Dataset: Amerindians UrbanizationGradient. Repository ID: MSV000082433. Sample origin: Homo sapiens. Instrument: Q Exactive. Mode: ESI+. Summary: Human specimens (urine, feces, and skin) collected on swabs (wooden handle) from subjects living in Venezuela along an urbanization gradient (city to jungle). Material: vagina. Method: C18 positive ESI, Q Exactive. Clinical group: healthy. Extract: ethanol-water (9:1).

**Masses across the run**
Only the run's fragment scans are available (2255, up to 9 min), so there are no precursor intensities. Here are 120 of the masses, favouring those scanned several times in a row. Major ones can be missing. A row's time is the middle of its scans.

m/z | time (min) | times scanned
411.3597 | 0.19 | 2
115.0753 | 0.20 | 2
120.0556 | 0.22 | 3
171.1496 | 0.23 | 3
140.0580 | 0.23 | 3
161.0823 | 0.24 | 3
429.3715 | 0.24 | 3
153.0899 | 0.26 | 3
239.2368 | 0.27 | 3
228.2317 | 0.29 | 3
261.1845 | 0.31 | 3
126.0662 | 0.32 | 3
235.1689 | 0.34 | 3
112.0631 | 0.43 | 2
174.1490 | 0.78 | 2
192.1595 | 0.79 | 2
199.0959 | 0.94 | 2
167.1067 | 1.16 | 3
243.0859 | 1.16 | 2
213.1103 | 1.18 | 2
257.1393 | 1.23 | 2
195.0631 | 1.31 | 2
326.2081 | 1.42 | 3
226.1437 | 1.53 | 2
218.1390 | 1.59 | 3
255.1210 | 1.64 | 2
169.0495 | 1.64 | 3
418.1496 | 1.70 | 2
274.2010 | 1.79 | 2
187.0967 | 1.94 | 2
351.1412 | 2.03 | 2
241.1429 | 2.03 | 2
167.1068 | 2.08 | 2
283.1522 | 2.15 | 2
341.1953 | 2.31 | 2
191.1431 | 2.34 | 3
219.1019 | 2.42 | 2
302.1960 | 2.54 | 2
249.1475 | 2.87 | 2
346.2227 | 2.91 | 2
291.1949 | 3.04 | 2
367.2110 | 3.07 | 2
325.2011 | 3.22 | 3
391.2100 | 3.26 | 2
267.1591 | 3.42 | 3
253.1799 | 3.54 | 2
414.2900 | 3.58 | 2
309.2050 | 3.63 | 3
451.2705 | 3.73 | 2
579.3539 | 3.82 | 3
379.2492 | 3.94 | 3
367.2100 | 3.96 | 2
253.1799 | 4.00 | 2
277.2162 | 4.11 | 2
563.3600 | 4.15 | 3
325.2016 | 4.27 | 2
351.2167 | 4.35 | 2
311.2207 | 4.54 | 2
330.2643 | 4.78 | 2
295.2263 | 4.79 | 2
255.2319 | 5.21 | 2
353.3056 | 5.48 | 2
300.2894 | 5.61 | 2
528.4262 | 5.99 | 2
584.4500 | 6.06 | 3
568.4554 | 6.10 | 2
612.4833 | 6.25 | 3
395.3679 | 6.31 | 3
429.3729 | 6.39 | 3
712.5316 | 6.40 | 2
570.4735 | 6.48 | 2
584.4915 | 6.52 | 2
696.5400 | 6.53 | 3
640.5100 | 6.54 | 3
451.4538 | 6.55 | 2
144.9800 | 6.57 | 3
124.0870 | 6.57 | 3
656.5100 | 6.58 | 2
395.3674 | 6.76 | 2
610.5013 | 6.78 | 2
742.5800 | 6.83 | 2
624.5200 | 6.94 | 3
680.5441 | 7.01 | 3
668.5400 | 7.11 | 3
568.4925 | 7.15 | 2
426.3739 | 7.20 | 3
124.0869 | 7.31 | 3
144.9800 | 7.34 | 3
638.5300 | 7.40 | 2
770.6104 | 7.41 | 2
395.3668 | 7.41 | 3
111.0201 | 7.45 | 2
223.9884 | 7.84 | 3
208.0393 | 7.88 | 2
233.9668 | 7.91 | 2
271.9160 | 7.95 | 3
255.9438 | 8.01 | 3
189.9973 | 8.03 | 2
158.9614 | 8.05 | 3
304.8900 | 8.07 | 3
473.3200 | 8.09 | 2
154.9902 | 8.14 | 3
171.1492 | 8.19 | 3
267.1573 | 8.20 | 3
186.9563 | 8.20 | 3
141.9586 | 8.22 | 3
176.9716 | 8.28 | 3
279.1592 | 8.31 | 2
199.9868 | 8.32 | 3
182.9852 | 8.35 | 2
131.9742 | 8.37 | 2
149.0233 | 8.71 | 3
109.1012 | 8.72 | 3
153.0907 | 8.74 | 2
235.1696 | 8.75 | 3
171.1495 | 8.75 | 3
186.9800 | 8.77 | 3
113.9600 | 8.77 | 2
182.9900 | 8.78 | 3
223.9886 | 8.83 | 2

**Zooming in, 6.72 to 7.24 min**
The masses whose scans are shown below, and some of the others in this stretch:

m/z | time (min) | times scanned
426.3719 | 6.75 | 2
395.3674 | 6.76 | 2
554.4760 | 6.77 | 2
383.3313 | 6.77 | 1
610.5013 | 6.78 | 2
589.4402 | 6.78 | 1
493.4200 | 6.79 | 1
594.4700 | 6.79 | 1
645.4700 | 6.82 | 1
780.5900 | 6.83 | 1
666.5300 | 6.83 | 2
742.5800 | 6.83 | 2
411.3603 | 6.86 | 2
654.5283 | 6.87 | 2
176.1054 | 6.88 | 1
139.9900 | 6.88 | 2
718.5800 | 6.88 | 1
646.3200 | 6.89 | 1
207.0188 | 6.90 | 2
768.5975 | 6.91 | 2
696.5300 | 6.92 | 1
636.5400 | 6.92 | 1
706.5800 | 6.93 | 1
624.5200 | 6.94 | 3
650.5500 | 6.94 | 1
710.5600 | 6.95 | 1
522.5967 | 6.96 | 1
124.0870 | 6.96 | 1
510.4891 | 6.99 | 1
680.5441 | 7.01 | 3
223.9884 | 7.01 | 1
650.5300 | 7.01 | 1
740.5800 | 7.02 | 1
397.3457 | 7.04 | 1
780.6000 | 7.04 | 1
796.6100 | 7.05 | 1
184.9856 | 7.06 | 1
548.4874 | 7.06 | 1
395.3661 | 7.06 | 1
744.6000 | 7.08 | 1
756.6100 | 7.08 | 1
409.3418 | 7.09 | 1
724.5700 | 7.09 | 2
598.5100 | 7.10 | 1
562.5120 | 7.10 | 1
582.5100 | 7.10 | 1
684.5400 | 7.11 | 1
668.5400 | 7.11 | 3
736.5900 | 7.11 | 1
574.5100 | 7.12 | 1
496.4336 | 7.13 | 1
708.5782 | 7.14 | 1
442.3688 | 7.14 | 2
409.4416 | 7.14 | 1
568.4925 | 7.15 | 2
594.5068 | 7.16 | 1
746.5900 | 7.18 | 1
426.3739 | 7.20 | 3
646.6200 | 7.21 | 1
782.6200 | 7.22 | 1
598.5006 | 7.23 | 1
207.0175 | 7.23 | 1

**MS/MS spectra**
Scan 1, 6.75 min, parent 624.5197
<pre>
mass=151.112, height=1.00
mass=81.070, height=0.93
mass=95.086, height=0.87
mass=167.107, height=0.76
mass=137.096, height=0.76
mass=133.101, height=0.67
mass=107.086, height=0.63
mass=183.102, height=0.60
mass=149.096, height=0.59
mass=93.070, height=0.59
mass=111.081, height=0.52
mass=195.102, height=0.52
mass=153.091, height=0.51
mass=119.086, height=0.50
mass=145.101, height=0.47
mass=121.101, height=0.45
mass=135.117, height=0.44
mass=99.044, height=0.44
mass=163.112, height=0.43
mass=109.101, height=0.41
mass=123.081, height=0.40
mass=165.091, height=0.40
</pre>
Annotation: Tentative composition C37H70NO6+. (p = 0.60).
Peak assignments:
81.070 = C6H9+
93.070 = C7H9+
95.086 = C7H11+
99.044 = C5H7O2+
107.086 = C8H11+
109.101 = C8H13+
111.081 = C7H11O+
119.086 = C9H11+
135.117 = C10H15+
137.096 = C9H13O+
145.101 = C11H13+
149.096 = C10H13O+
151.112 = C10H15O+
153.091 = C9H13O2+
163.112 = C11H15O+
165.091 = C10H13O2+
167.107 = C10H15O2+
183.102 = C10H15O3+
195.102 = C11H15O3+

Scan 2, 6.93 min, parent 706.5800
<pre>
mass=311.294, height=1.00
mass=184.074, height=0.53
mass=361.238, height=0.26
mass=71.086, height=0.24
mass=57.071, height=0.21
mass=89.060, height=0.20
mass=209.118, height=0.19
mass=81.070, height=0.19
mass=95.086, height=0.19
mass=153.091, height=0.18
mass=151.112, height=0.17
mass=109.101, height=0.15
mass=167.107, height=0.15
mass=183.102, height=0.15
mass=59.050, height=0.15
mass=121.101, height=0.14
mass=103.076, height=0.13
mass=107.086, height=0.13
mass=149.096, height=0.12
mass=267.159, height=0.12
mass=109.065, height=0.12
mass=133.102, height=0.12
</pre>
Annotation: Low-mass fragments fit 109.101 C8H13+, 107.086 C8H11+, 95.086 C7H11+, 89.060 C4H9O2+, 81.070 C6H9+, 71.086 C5H11+, 59.050 C3H7O+, 57.071 C4H9+. Commonly read as 89.060 (polyethylene glycol unit), though other structures fit.

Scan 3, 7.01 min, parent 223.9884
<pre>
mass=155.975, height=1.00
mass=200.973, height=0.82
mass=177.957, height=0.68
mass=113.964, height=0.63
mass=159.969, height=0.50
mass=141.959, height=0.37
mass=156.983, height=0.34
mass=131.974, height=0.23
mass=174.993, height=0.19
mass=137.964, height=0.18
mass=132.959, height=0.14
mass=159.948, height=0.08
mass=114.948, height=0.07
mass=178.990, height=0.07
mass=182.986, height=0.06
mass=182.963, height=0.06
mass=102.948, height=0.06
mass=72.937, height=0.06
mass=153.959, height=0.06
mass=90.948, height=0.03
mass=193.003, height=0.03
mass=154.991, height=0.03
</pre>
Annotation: Reads as inorganic or metal-containing ion. (p = 0.80)

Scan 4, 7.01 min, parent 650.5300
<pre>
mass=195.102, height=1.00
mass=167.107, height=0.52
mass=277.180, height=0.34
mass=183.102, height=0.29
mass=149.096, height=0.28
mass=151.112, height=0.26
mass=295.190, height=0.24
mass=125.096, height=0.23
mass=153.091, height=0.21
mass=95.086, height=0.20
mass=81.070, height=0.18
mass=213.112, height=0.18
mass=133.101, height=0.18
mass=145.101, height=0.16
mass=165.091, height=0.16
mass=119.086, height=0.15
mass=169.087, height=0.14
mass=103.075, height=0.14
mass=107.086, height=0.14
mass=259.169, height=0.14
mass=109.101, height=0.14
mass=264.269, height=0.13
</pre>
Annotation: Low-mass fragments fit 149.096 C10H13O+, 145.101 C11H13+, 119.086 C9H11+, 109.101 C8H13+, 107.086 C8H11+, 95.086 C7H11+, 81.070 C6H9+. Tentative formulas, best first: C34H72N3O8+, score 0.18.

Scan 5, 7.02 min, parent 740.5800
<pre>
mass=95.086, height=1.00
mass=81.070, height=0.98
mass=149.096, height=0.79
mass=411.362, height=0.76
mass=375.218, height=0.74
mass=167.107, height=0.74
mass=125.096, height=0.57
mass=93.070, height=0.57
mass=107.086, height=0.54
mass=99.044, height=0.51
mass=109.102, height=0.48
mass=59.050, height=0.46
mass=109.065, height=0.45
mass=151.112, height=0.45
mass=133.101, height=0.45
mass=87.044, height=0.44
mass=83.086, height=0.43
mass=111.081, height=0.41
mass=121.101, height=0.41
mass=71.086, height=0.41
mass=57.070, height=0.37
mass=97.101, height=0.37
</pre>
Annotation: Low-mass fragments fit 149.096 C10H13O+, 111.081 C7H11O+, 109.102 C8H13+, 107.086 C8H11+, 99.044 C5H7O2+, 97.101 C7H13+, 95.086 C7H11+, 93.070 C7H9+, 87.044 C4H7O2+, 83.086 C6H11+, 81.070 C6H9+, 71.086 C5H11+, 59.050 C3H7O+, 57.070 C4H9+. Tentative formulas, best first: C46H78NO6+, score 0.28.

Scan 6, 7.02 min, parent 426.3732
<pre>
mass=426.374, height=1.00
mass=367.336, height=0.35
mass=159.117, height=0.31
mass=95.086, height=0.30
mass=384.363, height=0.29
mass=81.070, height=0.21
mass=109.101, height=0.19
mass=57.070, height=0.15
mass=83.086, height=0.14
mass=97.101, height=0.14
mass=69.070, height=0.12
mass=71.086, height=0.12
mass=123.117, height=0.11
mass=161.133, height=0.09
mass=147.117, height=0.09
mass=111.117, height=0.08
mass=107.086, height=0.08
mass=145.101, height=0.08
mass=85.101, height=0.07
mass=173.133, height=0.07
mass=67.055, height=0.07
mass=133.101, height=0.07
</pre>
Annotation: Tentative composition C29H48NO+. (p = 0.76). Likely class: Steroids and steroid derivatives.
Peak assignments:
57.070 = C4H9+
67.055 = C5H7+
69.070 = C5H9+
71.086 = C5H11+
81.070 = C6H9+
83.086 = C6H11+
85.101 = C6H13+
95.086 = C7H11+
97.101 = C7H13+
107.086 = C8H11+
109.101 = C8H13+
111.117 = C8H15+
123.117 = C9H15+
145.101 = C11H13+
147.117 = C11H15+
159.117 = C12H15+
161.133 = C12H17+
173.133 = C13H17+
367.336 = C27H43+
384.363 = C27H46N+
426.374 = C29H48NO+ precursor
Possible structures (probability):
CC(=O)NC1CCC2(C)C(=CC=C3C2CCC2(C)C3CCC2C(C)CCCC(C)C)C1 as [M+H]+: 0.07
CC(=O)NC1CC2C3CCC(C(C)CCCC(C)C)C3(C)CCC2C2(C)CCC(O)CC12O as [M+H-2H2O]+: 0.04
other: 0.89

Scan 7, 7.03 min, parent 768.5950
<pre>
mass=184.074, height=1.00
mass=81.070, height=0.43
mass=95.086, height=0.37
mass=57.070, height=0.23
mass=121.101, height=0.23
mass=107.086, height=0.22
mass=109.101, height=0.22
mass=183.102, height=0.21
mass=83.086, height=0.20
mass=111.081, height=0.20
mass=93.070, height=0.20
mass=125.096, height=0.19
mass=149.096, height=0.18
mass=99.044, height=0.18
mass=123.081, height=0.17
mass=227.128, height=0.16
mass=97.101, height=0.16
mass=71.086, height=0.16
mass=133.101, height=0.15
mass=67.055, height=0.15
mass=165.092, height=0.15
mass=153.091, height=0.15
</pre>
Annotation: Tentative composition C44H83NO7P+. This scan alone may not settle the call. (p = 0.69).
Peak assignments:
57.070 = C4H9+
67.055 = C5H7+
71.086 = C5H11+
81.070 = C6H9+
83.086 = C6H11+
93.070 = C7H9+
95.086 = C7H11+
97.101 = C7H13+
99.044 = C5H7O2+
107.086 = C8H11+
109.101 = C8H13+
111.081 = C7H11O+
149.096 = C10H13O+
153.091 = C9H13O2+
165.092 = C10H13O2+
183.102 = C10H15O3+
184.074 = C5H15NO4P+
227.128 = C12H19O4+

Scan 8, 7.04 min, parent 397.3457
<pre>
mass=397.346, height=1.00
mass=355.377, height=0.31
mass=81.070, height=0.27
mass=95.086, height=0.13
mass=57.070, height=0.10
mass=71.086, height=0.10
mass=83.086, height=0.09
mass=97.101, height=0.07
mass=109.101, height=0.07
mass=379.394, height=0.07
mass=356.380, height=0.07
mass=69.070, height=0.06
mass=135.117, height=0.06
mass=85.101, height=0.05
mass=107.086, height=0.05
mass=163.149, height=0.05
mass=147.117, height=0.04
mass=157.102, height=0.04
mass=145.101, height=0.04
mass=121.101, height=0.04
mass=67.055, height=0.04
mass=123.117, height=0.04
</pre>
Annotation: Likely formula C28H44O ([M+H]+, ion C28H45O+). (p = 0.75).
Peak assignments:
57.070 = C4H9+
67.055 = C5H7+
69.070 = C5H9+
71.086 = C5H11+
81.070 = C6H9+
83.086 = C6H11+
85.101 = C6H13+
95.086 = C7H11+
97.101 = C7H13+
107.086 = C8H11+
109.101 = C8H13+
123.117 = C9H15+
135.117 = C10H15+
145.101 = C11H13+
147.117 = C11H15+
157.102 = C12H13+
163.149 = C12H19+
397.346 = C28H45O+ precursor
Possible structures for C28H44O [M+H]+ (probability):
campesta-3,5-dien-7-one, CC(C)C(C)CCC(C)C1CCC2C3C(=O)C=C4C=CCCC4(C)C3CCC12C: 0.10
other: 0.90

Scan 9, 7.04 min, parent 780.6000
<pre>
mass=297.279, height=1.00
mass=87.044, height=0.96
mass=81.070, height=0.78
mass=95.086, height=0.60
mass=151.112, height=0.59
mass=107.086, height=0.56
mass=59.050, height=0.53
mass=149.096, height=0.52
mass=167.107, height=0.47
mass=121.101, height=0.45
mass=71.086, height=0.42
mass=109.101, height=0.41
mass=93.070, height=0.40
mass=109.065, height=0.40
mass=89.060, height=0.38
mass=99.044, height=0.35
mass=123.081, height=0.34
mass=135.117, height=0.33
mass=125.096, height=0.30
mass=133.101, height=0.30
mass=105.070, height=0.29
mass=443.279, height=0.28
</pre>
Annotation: Low-mass fragments fit 151.112 C10H15O+, 149.096 C10H13O+, 135.117 C10H15+, 109.101 C8H13+, 107.086 C8H11+, 105.070 C8H9+, 95.086 C7H11+, 93.070 C7H9+, 89.060 C4H9O2+, 87.044 C4H7O2+, 81.070 C6H9+, 71.086 C5H11+, 59.050 C3H7O+. Commonly read as 89.060 (polyethylene glycol unit), though other structures fit.

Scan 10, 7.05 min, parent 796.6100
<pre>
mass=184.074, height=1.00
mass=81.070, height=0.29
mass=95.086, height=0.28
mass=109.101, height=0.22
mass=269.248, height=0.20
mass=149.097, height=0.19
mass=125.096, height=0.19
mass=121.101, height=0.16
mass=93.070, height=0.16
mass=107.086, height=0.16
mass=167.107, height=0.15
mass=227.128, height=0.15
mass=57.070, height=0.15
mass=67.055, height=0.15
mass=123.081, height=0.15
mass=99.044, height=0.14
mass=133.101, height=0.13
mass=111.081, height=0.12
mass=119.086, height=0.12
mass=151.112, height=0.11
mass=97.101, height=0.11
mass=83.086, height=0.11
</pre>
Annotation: Low-mass fragments fit 149.097 C10H13O+, 119.086 C9H11+, 111.081 C7H11O+, 109.101 C8H13+, 107.086 C8H11+, 97.101 C7H13+, 95.086 C7H11+, 93.070 C7H9+, 83.086 C6H11+, 81.070 C6H9+, 67.055 C5H7+, 57.070 C4H9+.

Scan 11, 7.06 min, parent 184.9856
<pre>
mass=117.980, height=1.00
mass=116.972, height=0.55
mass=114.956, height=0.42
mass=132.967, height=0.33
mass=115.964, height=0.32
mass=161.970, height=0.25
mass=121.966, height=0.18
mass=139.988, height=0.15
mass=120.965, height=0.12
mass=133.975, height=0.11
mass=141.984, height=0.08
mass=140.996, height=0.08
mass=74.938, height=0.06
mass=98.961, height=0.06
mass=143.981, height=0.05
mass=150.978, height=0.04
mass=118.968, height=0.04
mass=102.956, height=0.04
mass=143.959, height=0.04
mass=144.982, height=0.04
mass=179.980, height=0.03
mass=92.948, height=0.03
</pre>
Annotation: Reads as inorganic or metal-containing ion. (p = 0.80)

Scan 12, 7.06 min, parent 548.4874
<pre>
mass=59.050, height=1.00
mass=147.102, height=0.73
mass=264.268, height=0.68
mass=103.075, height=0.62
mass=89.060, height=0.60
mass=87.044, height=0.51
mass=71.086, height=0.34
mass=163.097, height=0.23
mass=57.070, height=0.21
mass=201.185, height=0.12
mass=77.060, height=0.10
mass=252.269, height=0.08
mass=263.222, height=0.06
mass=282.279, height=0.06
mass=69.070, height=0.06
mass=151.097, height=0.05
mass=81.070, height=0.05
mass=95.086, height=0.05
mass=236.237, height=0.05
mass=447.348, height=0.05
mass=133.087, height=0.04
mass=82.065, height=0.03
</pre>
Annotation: Tentative formulas, best first: C31H66NO6+, score 0.64. Top candidate: [M+NH4]+ of C31H62O6. Under C31H66NO6+: fragments: 282.279 C18H36NO+, 264.268 C18H34N+, 263.222 C14H31O4+, 252.269 C17H34N+, 236.237 C16H30N+, 201.185 C12H25O2+, 163.097 C7H15O4+, 151.097 C6H15O4+, 147.102 C7H15O3+, 103.075 C5H11O2+, 95.086 C7H11+, 87.044 C4H7O2+, 81.070 C6H9+, 77.060 C3H9O2+, 71.086 C5H11+, 69.070 C5H9+, 59.050 C3H7O+, 57.070 C4H9+.

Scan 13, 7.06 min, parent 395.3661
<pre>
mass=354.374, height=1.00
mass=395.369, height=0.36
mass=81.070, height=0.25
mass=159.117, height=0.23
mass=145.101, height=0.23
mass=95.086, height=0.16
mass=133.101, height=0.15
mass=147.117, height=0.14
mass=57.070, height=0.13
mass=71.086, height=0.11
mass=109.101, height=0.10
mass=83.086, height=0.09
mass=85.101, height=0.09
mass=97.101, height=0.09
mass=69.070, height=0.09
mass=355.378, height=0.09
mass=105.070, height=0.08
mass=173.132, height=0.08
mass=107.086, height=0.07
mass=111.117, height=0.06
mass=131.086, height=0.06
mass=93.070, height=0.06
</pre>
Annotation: Likely formula C29H50O2 ([M+H-2H2O]+, ion C29H47+). This scan alone may not settle the call. (p = 0.73).
Peak assignments:
57.070 = C4H9+
69.070 = C5H9+
71.086 = C5H11+
81.070 = C6H9+
83.086 = C6H11+
85.101 = C6H13+
93.070 = C7H9+
95.086 = C7H11+
97.101 = C7H13+
105.070 = C8H9+
107.086 = C8H11+
109.101 = C8H13+
111.117 = C8H15+
131.086 = C10H11+
145.101 = C11H13+
147.117 = C11H15+
159.117 = C12H15+
173.132 = C13H17+
395.369 = C29H47+ precursor

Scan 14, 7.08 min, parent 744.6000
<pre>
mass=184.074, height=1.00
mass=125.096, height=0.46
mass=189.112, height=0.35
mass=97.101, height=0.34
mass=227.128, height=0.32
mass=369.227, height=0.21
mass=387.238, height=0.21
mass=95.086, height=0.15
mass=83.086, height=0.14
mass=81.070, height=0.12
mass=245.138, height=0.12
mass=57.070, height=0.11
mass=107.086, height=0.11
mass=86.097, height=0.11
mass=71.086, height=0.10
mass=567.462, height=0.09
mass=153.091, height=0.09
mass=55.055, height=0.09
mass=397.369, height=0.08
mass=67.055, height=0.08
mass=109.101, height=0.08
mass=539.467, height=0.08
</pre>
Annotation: Low-mass fragments fit 109.101 C8H13+, 107.086 C8H11+, 97.101 C7H13+, 95.086 C7H11+, 86.097 C5H12N+, 83.086 C6H11+, 81.070 C6H9+, 71.086 C5H11+, 67.055 C5H7+, 57.070 C4H9+, 55.055 C4H7+.

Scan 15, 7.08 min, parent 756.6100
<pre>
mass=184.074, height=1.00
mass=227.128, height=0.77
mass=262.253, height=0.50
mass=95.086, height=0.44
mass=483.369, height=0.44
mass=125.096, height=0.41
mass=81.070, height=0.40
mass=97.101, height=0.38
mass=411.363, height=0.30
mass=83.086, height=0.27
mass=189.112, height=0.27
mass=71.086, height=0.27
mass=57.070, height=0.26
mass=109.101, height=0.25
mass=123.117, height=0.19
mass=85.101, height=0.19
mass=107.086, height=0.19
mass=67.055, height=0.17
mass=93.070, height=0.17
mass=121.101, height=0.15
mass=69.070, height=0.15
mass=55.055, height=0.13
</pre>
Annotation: Low-mass fragments fit 123.117 C9H15+, 109.101 C8H13+, 107.086 C8H11+, 97.101 C7H13+, 95.086 C7H11+, 93.070 C7H9+, 85.101 C6H13+, 83.086 C6H11+, 81.070 C6H9+, 71.086 C5H11+, 69.070 C5H9+, 67.055 C5H7+, 57.070 C4H9+, 55.055 C4H7+.

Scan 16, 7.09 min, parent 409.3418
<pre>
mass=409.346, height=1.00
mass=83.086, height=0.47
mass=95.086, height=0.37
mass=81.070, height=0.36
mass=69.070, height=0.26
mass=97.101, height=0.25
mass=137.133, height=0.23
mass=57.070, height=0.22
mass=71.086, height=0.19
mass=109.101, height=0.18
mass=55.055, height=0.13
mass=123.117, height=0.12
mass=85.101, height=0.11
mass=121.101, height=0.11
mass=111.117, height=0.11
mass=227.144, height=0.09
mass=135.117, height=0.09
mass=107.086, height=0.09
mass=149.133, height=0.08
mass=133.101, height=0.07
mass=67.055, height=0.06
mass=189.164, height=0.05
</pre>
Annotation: Low-mass fragments fit 149.133 C11H17+, 137.133 C10H17+, 135.117 C10H15+, 123.117 C9H15+, 111.117 C8H15+, 109.101 C8H13+, 107.086 C8H11+, 97.101 C7H13+, 95.086 C7H11+, 85.101 C6H13+, 83.086 C6H11+, 81.070 C6H9+, 71.086 C5H11+, 69.070 C5H9+, 67.055 C5H7+, 57.070 C4H9+, 55.055 C4H7+.

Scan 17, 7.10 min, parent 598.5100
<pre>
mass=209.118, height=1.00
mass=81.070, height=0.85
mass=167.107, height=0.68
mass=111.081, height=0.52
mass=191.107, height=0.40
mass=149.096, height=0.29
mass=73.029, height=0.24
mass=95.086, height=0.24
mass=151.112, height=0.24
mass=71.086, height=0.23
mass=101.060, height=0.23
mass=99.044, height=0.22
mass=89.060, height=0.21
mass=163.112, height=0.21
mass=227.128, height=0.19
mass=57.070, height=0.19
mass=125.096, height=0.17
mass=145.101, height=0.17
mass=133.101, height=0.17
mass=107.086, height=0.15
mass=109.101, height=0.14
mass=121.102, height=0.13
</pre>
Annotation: Low-mass fragments fit 163.112 C11H15O+, 151.112 C10H15O+, 149.096 C10H13O+, 145.101 C11H13+, 109.101 C8H13+, 107.086 C8H11+, 99.044 C5H7O2+, 95.086 C7H11+, 89.060 C4H9O2+, 81.070 C6H9+, 73.029 C3H5O2+, 71.086 C5H11+, 57.070 C4H9+. Commonly read as 89.060 (polyethylene glycol unit), though other structures fit.

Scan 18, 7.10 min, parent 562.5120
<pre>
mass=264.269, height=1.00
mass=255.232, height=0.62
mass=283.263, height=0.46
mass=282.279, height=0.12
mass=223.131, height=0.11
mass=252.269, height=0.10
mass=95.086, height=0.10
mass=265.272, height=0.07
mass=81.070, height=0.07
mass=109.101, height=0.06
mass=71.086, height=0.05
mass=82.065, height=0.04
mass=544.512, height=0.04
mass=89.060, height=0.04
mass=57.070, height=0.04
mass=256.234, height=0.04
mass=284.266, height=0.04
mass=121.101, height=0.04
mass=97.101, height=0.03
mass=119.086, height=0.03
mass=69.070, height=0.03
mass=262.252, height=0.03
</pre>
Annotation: Low-mass fragments fit 109.101 C8H13+, 95.086 C7H11+, 81.070 C6H9+.

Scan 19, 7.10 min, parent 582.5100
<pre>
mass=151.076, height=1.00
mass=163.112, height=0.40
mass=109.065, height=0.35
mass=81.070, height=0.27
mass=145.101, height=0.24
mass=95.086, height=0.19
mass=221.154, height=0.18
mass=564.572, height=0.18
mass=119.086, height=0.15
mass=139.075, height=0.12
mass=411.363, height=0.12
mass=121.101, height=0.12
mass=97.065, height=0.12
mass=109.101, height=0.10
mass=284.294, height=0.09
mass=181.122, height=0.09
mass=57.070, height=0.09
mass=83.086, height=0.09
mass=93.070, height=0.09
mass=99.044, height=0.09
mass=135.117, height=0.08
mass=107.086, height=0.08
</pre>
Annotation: Tentative formulas, best first: C35H68NO5+, score 0.80. Under C35H68NO5+: assigned product ions: 284.294 C18H38NO+, 221.154 C14H21O2+, 181.122 C11H17O2+, 163.112 C11H15O+, 151.076 C9H11O2+, 145.101 C11H13+, 139.075 C8H11O2+, 135.117 C10H15+, 119.086 C9H11+, 109.101 C8H13+, 109.065 C7H9O+, 107.086 C8H11+, 99.044 C5H7O2+, 97.065 C6H9O+, 95.086 C7H11+, 93.070 C7H9+, 83.086 C6H11+, 81.070 C6H9+, 57.070 C4H9+.

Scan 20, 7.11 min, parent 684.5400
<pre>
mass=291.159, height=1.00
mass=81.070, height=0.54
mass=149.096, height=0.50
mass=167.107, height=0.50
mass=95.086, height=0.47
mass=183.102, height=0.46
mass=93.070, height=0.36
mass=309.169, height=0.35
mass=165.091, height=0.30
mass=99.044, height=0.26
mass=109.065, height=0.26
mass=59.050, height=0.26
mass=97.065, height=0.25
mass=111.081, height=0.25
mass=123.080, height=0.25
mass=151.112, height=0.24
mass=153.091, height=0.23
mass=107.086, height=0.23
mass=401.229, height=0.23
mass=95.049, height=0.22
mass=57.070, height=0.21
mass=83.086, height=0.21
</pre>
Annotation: Tentative composition C39H74NO8+. (p = 0.65).
Peak assignments:
57.070 = C4H9+
59.050 = C3H7O+
81.070 = C6H9+
83.086 = C6H11+
93.070 = C7H9+
95.049 = C6H7O+
95.086 = C7H11+
97.065 = C6H9O+
99.044 = C5H7O2+
107.086 = C8H11+
109.065 = C7H9O+
111.081 = C7H11O+
149.096 = C10H13O+
151.112 = C10H15O+
153.091 = C9H13O2+
165.091 = C10H13O2+
167.107 = C10H15O2+
183.102 = C10H15O3+
291.159 = C17H23O4+
309.169 = C17H25O5+

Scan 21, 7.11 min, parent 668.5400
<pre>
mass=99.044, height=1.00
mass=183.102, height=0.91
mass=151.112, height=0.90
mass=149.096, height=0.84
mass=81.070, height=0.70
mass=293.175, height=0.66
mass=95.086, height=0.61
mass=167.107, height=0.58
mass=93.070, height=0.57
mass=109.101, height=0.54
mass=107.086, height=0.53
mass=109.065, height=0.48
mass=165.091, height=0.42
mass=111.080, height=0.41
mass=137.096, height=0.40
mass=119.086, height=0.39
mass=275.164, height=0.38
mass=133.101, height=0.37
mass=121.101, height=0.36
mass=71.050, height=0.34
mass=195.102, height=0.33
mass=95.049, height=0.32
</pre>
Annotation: Low-mass fragments fit 119.086 C9H11+, 109.101 C8H13+, 107.086 C8H11+, 95.086 C7H11+, 93.070 C7H9+, 81.070 C6H9+, 71.050 C4H7O+.

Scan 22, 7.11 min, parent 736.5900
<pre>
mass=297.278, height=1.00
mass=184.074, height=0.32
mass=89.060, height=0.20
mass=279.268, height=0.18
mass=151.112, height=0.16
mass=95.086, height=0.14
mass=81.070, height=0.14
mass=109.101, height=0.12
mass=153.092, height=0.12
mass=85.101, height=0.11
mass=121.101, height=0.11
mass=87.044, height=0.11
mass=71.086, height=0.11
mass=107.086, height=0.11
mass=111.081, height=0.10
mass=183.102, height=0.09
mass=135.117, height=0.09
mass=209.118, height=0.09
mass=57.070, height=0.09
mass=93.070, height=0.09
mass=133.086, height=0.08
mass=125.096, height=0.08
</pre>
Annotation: Low-mass fragments fit 151.112 C10H15O+, 135.117 C10H15+, 109.101 C8H13+, 107.086 C8H11+, 95.086 C7H11+, 93.070 C7H9+, 89.060 C4H9O2+, 87.044 C4H7O2+, 85.101 C6H13+, 81.070 C6H9+, 71.086 C5H11+, 57.070 C4H9+. Commonly read as 89.060 (polyethylene glycol unit), though other structures fit. Tentative formulas, best first: C47H78NO5+, score 0.33.

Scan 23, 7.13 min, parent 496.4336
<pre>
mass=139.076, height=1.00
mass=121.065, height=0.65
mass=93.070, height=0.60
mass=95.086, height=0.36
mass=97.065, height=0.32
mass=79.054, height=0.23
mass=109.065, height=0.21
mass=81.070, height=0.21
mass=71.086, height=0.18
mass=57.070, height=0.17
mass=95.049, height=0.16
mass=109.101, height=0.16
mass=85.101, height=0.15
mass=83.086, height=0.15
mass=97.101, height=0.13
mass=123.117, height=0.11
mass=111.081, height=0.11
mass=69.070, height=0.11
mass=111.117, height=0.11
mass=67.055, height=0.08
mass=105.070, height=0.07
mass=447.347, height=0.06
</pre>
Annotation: Tentative formulas, best first: C30H58NO4+, score 0.52. Under C30H58NO4+: peaks explained: 139.076 C8H11O2+, 123.117 C9H15+, 121.065 C8H9O+, 111.117 C8H15+, 111.081 C7H11O+, 109.101 C8H13+, 109.065 C7H9O+, 105.070 C8H9+, 97.101 C7H13+, 97.065 C6H9O+, 95.086 C7H11+, 95.049 C6H7O+, 93.070 C7H9+, 85.101 C6H13+, 83.086 C6H11+, 81.070 C6H9+, 79.054 C6H7+, 71.086 C5H11+, 69.070 C5H9+, 67.055 C5H7+, 57.070 C4H9+.

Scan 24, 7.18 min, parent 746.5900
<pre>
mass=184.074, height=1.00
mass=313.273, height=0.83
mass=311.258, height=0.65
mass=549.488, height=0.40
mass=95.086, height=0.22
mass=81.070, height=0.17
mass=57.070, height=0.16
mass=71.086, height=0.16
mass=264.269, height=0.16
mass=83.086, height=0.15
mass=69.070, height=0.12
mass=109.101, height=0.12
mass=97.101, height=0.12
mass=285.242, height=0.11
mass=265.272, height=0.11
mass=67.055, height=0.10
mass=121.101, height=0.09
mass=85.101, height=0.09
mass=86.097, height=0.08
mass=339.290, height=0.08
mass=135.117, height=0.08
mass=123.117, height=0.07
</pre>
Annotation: Low-mass fragments fit 135.117 C10H15+, 123.117 C9H15+, 109.101 C8H13+, 97.101 C7H13+, 95.086 C7H11+, 86.097 C5H12N+, 85.101 C6H13+, 83.086 C6H11+, 81.070 C6H9+, 71.086 C5H11+, 69.070 C5H9+, 67.055 C5H7+, 57.070 C4H9+.

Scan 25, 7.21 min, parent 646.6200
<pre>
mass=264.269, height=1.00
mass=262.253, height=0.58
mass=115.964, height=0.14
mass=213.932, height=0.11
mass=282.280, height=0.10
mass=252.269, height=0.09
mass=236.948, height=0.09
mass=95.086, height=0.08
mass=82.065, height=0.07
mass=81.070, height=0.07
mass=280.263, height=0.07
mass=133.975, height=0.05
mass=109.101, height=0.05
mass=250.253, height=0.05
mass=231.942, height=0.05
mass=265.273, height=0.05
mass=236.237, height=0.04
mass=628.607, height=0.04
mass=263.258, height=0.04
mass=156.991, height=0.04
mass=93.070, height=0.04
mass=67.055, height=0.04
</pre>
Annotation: Low-mass fragments fit 109.101 C8H13+, 95.086 C7H11+, 82.065 C5H8N+, 81.070 C6H9+.

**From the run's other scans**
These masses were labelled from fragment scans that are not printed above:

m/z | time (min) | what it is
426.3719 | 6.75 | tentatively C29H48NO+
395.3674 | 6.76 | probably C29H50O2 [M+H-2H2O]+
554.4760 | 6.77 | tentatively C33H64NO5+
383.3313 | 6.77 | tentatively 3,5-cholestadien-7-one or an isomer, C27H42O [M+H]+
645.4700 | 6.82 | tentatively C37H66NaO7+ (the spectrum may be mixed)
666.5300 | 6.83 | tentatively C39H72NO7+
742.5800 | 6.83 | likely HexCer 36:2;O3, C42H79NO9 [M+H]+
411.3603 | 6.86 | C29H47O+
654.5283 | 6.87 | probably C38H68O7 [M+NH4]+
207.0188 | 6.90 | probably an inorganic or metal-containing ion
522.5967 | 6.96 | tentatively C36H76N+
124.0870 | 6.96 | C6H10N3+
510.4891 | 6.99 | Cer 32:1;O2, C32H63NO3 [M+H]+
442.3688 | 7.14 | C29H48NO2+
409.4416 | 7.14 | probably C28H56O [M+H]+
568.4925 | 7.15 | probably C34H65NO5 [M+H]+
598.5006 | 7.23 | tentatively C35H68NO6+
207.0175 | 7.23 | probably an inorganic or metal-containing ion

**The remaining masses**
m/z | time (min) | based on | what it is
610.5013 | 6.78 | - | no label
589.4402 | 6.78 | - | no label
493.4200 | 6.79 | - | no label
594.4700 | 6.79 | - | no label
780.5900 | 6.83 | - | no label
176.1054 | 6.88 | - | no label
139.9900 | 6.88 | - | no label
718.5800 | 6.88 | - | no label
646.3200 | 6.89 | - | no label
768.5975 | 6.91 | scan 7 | tentatively C44H83NO7P+
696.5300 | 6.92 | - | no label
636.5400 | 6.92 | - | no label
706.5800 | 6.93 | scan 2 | no label
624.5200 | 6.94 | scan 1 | tentatively C37H70NO6+
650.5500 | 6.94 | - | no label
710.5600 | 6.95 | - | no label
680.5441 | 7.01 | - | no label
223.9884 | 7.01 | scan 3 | probably an inorganic or metal-containing ion
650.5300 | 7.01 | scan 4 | no label
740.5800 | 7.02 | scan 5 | no label
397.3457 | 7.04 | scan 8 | probably C28H44O [M+H]+
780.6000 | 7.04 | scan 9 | no label
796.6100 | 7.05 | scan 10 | no label
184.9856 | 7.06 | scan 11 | probably an inorganic or metal-containing ion
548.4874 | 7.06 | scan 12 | no label
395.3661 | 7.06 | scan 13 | probably C29H50O2 [M+H-2H2O]+
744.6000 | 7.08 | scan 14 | no label
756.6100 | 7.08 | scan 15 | no label
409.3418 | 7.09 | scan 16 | no label
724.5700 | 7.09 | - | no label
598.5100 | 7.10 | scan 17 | no label
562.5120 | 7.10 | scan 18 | no label
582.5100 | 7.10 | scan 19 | no label
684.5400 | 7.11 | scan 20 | tentatively C39H74NO8+
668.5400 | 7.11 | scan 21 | no label
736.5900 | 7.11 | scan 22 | no label
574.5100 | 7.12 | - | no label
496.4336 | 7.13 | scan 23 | no label
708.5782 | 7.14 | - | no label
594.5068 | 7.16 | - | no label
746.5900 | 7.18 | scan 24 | no label
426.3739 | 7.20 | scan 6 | tentatively C29H48NO+
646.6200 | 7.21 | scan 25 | no label
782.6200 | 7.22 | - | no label